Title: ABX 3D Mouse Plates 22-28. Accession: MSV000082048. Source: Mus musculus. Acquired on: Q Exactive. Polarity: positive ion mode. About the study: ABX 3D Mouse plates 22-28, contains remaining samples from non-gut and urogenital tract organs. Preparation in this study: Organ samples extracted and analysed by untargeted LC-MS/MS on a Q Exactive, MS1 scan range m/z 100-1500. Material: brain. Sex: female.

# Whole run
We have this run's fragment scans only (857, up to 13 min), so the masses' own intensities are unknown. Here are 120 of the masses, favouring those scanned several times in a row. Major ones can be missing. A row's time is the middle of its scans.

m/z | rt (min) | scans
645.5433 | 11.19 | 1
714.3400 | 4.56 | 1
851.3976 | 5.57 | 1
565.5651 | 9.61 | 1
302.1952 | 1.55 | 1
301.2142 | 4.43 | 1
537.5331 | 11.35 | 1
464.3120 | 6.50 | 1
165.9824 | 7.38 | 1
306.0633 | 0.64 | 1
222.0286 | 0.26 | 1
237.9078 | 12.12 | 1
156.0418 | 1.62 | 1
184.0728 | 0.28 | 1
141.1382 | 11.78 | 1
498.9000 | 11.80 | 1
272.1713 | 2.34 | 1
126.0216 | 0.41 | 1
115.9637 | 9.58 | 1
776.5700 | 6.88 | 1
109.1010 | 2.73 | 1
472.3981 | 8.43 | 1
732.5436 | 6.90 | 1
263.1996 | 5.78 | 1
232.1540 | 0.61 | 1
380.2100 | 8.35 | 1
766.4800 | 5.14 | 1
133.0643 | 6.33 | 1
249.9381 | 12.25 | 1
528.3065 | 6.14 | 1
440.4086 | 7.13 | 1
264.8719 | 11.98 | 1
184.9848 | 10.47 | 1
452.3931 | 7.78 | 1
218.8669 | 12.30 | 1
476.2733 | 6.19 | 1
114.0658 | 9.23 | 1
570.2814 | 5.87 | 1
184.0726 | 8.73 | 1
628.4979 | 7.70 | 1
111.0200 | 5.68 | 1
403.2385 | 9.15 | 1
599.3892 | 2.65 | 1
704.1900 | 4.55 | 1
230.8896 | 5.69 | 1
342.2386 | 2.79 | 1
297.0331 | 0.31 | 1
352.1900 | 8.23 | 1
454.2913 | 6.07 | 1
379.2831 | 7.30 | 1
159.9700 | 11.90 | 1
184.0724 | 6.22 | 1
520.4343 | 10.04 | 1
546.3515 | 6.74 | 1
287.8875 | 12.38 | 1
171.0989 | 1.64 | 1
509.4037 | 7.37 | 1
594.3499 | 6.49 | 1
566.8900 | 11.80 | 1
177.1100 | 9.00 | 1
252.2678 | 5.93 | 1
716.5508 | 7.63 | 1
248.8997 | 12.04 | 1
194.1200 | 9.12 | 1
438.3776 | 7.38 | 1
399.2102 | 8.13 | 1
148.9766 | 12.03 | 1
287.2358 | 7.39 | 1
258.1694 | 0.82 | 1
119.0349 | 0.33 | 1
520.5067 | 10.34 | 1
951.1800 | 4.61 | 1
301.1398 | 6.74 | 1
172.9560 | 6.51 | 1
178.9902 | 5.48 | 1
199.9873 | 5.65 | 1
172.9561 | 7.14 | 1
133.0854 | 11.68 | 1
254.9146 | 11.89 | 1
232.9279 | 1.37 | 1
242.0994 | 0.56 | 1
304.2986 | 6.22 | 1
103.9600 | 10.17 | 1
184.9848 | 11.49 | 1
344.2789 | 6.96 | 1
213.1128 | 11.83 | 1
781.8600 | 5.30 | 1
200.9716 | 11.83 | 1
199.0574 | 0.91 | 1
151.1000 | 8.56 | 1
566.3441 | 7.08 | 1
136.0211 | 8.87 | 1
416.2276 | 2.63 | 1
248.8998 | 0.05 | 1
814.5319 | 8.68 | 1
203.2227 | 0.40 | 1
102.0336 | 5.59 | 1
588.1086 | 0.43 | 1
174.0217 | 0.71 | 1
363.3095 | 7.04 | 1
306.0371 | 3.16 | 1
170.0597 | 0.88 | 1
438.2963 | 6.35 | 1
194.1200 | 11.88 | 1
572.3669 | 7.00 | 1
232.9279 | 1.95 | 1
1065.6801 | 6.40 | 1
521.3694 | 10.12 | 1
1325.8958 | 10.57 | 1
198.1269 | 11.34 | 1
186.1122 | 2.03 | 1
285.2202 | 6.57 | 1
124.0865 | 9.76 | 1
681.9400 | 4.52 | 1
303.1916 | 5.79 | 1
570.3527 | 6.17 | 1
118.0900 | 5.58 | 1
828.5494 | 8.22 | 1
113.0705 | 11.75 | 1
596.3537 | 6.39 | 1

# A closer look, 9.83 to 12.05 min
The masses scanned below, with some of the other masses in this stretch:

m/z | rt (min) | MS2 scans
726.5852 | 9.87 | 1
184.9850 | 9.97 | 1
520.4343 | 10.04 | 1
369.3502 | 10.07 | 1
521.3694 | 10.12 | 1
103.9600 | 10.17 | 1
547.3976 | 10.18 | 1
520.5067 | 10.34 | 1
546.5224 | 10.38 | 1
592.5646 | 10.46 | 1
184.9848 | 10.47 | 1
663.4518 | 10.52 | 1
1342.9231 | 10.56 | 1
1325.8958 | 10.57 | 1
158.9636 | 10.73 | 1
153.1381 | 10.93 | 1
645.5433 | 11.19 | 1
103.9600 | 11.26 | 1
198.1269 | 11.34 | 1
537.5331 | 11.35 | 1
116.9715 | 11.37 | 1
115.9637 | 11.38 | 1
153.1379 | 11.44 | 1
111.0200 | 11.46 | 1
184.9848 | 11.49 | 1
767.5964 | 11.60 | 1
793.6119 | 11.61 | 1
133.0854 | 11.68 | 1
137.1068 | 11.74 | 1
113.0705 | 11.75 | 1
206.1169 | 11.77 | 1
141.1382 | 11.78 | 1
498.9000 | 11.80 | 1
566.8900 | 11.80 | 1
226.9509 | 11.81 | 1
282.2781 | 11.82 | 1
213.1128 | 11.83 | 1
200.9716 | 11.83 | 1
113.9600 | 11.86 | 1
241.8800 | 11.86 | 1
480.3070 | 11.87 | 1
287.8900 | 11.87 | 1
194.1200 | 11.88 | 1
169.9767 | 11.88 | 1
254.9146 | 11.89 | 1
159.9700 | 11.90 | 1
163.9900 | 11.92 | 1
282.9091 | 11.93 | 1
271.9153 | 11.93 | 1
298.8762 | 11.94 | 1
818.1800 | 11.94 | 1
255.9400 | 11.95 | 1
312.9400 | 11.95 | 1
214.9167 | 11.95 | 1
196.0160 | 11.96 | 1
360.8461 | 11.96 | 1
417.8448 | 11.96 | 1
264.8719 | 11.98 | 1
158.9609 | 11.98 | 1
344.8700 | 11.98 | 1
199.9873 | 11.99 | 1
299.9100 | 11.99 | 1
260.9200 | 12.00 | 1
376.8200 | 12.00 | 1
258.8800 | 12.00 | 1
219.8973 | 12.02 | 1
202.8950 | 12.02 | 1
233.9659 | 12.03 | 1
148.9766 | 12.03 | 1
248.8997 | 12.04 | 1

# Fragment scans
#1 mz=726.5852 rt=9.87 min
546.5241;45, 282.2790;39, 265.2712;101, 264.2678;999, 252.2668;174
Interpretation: Assigned ions: 546.5241 C36H68NO2+, 264.2678 C18H34N+. Lipid: HexCer 18:1;O2/18:1 (C42H79NO8, [M+H]+).

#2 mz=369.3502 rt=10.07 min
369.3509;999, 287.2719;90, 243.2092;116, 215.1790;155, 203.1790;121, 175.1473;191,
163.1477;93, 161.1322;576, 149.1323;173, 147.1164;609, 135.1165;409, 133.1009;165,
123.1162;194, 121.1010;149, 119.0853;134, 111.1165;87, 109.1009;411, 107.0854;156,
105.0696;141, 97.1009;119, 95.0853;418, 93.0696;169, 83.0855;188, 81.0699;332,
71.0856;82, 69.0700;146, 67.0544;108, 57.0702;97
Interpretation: Ion formula C27H45+; adduct and structure open. Estimated probability 1.00. Class: Steroids and steroid derivatives.

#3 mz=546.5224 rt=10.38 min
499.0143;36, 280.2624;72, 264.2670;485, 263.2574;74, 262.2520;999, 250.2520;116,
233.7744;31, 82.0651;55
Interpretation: Cer 36:2;O2, C36H69NO3, [M+H-H2O]+; ceramide by its class-specific fragments.

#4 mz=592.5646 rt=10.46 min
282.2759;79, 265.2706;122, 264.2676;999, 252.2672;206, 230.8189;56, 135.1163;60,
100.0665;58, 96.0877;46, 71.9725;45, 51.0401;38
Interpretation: Fragments with one fitting formula: 135.1163 C10H15+. Candidate ion formulas, none certain: C38H74NO3+ 0.73. If right, neutral C38H73NO3, [M+H]+. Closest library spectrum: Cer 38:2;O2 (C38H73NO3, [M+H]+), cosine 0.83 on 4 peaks; too weak to name it.

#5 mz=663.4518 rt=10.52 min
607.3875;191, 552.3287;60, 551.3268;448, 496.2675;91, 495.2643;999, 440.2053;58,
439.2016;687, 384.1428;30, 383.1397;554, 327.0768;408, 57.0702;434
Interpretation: Fragments: 495.2643 C30H40O4P+, 439.2016 C26H32O4P+, 383.1397 C22H24O4P+. Ion formula C42H64O4P+; adduct and structure open. Estimated probability 0.95. Class: Organic phosphoric acids and derivatives.

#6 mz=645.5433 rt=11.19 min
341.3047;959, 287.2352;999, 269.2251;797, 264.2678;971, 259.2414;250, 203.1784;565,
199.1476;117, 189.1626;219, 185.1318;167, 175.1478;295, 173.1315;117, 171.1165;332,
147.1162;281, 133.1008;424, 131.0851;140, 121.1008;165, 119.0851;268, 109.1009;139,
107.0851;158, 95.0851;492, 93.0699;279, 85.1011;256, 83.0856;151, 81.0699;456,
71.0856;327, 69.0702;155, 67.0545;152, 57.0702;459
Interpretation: Ion C41H73O5+, likely [M+H]+ of C41H72O5; structure open. Estimated probability 0.90.

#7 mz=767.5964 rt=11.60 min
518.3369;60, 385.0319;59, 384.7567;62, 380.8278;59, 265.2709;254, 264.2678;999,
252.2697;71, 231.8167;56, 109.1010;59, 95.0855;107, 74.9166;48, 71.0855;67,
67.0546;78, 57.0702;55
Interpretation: Fragments with one fitting formula: 109.1010 C8H13+, 95.0855 C7H11+, 71.0855 C5H11+, 67.0546 C5H7+, 57.0702 C4H9+.

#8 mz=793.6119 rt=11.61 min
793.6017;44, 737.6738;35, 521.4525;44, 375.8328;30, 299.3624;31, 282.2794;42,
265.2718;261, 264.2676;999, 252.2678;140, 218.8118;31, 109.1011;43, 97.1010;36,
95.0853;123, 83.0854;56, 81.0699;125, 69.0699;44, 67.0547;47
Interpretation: Fragments with one fitting formula: 95.0853 C7H11+, 83.0854 C6H11+, 81.0699 C6H9+.

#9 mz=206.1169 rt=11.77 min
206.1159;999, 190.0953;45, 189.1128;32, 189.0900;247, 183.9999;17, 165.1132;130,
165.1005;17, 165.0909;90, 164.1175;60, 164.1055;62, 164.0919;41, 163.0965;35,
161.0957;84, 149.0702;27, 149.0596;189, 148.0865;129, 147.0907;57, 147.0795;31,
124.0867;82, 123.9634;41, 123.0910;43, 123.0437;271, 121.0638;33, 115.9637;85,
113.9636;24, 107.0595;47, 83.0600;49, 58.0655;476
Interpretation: Fragment formulas: 123.0437 C7H7O2+, 58.0655 C3H8N+. Ion formula C12H16NO2+; adduct and structure open. Estimated probability 0.99.

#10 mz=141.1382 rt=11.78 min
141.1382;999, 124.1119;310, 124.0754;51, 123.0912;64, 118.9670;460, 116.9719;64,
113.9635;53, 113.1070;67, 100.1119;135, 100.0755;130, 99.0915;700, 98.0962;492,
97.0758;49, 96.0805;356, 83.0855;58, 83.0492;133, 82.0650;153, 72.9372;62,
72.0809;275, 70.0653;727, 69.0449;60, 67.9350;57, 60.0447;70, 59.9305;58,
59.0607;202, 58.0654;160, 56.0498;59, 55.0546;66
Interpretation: Fragment formulas: 99.0915 C5H11N2+, 98.0962 C6H12N+, 70.0653 C4H8N+. Ion formula C8H17N2+; adduct and structure open. Estimated probability 0.99.

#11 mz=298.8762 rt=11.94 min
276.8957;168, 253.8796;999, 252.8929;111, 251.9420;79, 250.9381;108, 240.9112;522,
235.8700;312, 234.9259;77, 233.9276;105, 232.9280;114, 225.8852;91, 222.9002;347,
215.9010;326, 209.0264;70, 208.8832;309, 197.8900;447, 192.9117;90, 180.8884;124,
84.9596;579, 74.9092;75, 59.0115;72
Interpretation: Likely inorganic or metal-containing ion. Estimated probability 0.80.

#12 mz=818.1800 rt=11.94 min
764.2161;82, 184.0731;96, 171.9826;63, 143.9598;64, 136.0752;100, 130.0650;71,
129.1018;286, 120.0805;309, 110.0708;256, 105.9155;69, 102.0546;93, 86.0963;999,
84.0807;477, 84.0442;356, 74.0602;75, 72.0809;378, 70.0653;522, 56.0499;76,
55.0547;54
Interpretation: Fragments with one fitting formula: 86.0963 C5H12N+, 84.0807 C5H10N+, 84.0442 C4H6NO+, 72.0809 C4H10N+, 70.0653 C4H8N+.

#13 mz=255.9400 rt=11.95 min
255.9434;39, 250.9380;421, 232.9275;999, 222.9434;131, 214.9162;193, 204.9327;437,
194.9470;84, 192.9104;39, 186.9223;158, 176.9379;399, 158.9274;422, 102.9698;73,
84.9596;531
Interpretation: Likely inorganic or metal-containing ion. Estimated probability 0.80.

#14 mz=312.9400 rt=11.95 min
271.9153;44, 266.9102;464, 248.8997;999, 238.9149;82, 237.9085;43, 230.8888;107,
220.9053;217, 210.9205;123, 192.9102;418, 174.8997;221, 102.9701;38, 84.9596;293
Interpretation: Likely inorganic or metal-containing ion. Estimated probability 0.80.

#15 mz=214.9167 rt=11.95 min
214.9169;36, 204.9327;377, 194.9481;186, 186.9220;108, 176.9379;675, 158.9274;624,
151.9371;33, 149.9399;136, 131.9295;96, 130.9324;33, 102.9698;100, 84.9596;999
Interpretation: Likely inorganic or metal-containing ion. Estimated probability 0.80.

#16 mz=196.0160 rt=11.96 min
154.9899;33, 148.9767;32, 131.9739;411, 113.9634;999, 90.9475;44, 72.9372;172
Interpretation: Likely inorganic or metal-containing ion. Estimated probability 0.80.

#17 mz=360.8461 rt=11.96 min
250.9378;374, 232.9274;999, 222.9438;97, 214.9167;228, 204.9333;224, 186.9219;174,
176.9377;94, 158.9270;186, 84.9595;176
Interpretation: Likely inorganic or metal-containing ion. Estimated probability 0.80.

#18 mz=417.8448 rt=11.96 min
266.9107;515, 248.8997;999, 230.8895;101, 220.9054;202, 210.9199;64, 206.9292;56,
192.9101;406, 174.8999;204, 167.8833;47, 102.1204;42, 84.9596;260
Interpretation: Likely inorganic or metal-containing ion. Estimated probability 0.80.

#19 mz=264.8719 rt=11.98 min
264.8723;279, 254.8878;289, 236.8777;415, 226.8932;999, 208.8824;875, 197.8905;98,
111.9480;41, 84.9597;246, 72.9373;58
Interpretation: Likely inorganic or metal-containing ion. Estimated probability 0.80.

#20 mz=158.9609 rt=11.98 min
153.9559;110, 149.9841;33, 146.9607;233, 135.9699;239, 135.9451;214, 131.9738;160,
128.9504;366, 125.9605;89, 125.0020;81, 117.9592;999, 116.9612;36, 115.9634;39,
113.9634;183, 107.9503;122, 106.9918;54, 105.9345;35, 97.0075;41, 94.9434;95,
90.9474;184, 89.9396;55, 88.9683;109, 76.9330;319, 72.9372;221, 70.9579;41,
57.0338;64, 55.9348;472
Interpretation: Likely inorganic or metal-containing ion. Estimated probability 0.80.

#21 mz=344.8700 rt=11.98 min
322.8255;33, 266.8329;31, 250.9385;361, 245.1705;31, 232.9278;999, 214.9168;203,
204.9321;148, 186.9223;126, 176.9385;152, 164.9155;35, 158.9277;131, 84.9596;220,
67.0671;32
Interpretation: Likely inorganic or metal-containing ion. Estimated probability 0.80.

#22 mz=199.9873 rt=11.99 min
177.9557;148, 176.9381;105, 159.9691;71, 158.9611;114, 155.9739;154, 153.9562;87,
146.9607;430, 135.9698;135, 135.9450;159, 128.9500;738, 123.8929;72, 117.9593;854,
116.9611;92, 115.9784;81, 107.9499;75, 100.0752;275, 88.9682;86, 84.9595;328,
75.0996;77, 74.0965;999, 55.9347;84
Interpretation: Likely inorganic or metal-containing ion. Estimated probability 0.80.

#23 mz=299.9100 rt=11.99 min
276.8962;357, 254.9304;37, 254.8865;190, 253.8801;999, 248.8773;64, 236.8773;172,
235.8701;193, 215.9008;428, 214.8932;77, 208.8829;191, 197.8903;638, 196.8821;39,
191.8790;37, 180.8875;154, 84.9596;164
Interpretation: Likely inorganic or metal-containing ion. Estimated probability 0.80.

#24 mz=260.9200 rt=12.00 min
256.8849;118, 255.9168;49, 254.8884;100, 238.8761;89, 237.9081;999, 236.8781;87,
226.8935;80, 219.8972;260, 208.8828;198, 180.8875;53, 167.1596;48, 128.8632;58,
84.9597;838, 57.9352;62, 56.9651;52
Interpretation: Likely inorganic or metal-containing ion. Estimated probability 0.80.

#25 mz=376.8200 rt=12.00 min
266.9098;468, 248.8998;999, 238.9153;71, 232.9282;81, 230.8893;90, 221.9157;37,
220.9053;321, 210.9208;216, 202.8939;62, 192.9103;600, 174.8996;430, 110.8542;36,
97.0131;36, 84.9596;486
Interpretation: Likely inorganic or metal-containing ion. Estimated probability 0.80.

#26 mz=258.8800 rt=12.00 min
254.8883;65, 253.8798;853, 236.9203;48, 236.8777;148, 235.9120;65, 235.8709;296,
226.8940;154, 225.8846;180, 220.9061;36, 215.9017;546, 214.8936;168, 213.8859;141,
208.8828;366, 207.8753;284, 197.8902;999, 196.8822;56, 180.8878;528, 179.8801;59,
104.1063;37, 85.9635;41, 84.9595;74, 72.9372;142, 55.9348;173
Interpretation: Likely inorganic or metal-containing ion. Estimated probability 0.80.

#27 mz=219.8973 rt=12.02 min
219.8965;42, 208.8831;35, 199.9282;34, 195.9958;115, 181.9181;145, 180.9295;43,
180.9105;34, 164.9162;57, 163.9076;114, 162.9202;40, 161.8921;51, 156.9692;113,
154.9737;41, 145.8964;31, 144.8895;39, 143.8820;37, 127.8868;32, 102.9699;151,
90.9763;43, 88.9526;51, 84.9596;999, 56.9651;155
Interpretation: Likely inorganic or metal-containing ion. Estimated probability 0.80.

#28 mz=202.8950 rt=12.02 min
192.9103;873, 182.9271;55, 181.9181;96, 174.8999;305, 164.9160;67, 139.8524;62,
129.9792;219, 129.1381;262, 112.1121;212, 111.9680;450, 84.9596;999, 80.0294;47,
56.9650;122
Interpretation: Likely inorganic or metal-containing ion. Estimated probability 0.80.

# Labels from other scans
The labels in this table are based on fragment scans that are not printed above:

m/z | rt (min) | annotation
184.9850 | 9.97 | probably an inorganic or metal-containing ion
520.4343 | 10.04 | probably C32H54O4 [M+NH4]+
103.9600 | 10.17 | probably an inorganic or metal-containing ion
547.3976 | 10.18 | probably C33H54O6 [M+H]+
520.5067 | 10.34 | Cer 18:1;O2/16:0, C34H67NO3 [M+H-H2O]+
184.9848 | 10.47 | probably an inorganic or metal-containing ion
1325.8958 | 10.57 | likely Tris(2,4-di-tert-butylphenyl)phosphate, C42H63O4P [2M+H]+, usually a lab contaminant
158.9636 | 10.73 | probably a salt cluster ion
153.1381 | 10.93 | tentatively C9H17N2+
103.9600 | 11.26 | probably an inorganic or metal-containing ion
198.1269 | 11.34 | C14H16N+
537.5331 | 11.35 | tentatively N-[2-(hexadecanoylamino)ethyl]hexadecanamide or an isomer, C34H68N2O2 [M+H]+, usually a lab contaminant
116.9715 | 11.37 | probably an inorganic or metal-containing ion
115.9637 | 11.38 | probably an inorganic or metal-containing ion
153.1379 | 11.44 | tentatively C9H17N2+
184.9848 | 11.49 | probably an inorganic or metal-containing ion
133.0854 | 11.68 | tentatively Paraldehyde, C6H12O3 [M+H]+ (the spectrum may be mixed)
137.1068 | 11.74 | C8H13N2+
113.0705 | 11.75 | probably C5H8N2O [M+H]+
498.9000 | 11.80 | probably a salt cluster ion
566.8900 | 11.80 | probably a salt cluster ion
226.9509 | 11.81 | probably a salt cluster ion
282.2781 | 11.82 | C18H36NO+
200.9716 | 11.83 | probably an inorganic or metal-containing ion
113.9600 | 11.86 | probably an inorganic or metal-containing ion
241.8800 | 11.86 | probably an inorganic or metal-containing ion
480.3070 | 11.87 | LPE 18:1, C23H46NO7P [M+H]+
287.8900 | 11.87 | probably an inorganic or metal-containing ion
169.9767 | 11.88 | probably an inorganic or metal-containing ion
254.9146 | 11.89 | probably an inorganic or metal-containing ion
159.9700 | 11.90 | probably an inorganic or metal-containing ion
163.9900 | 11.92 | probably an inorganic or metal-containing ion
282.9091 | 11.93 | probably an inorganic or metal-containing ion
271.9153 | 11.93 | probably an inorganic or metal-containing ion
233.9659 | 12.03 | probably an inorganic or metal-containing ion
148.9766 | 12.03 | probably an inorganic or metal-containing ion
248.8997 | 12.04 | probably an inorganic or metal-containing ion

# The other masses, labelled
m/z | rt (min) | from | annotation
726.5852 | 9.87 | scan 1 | HexCer 18:1;O2/18:1, C42H79NO8 [M+H]+
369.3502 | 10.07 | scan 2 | C27H45+
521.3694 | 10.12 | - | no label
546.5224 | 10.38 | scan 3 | Cer 36:2;O2, C36H69NO3 [M+H-H2O]+
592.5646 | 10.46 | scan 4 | no label
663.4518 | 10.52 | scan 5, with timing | probably [M+H]+ of the molecule that gives 1325.8958 (likely Tris(2,4-di-tert-butylphenyl)phosphate), usually a lab contaminant
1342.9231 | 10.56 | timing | probably [2M+NH4]+ of the molecule that gives 1325.8958 (likely Tris(2,4-di-tert-butylphenyl)phosphate), usually a lab contaminant
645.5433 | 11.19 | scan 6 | probably C41H72O5 [M+H]+
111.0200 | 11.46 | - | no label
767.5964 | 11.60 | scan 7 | no label
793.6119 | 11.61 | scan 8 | no label
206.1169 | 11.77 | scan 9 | C12H16NO2+
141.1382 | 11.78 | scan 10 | C8H17N2+
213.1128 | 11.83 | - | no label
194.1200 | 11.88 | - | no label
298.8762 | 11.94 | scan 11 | probably an inorganic or metal-containing ion
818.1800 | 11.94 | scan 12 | no label
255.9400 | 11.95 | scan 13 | probably an inorganic or metal-containing ion
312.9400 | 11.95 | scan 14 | probably an inorganic or metal-containing ion
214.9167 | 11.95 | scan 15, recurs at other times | probably an inorganic or metal-containing ion (perhaps background, or a peak's tail)
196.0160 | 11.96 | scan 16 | probably an inorganic or metal-containing ion
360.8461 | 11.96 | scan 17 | probably an inorganic or metal-containing ion
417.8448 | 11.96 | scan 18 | probably an inorganic or metal-containing ion
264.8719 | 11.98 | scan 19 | probably an inorganic or metal-containing ion
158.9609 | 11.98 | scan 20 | probably an inorganic or metal-containing ion
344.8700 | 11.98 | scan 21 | probably an inorganic or metal-containing ion
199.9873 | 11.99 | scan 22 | probably an inorganic or metal-containing ion
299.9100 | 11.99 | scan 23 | probably an inorganic or metal-containing ion
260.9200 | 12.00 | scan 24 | probably an inorganic or metal-containing ion
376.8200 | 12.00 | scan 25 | probably an inorganic or metal-containing ion
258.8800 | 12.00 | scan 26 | probably an inorganic or metal-containing ion
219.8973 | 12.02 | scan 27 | probably an inorganic or metal-containing ion
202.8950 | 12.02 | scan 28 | probably an inorganic or metal-containing ion

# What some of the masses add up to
- At 10.57 min, 3 masses probably come from one molecule, likely Tris(2,4-di-tert-butylphenyl)phosphate (C42H63O4P), usually a lab contaminant: 1325.8958 [2M+H]+, 663.4518 [M+H]+ and 1342.9231 [2M+NH4]+.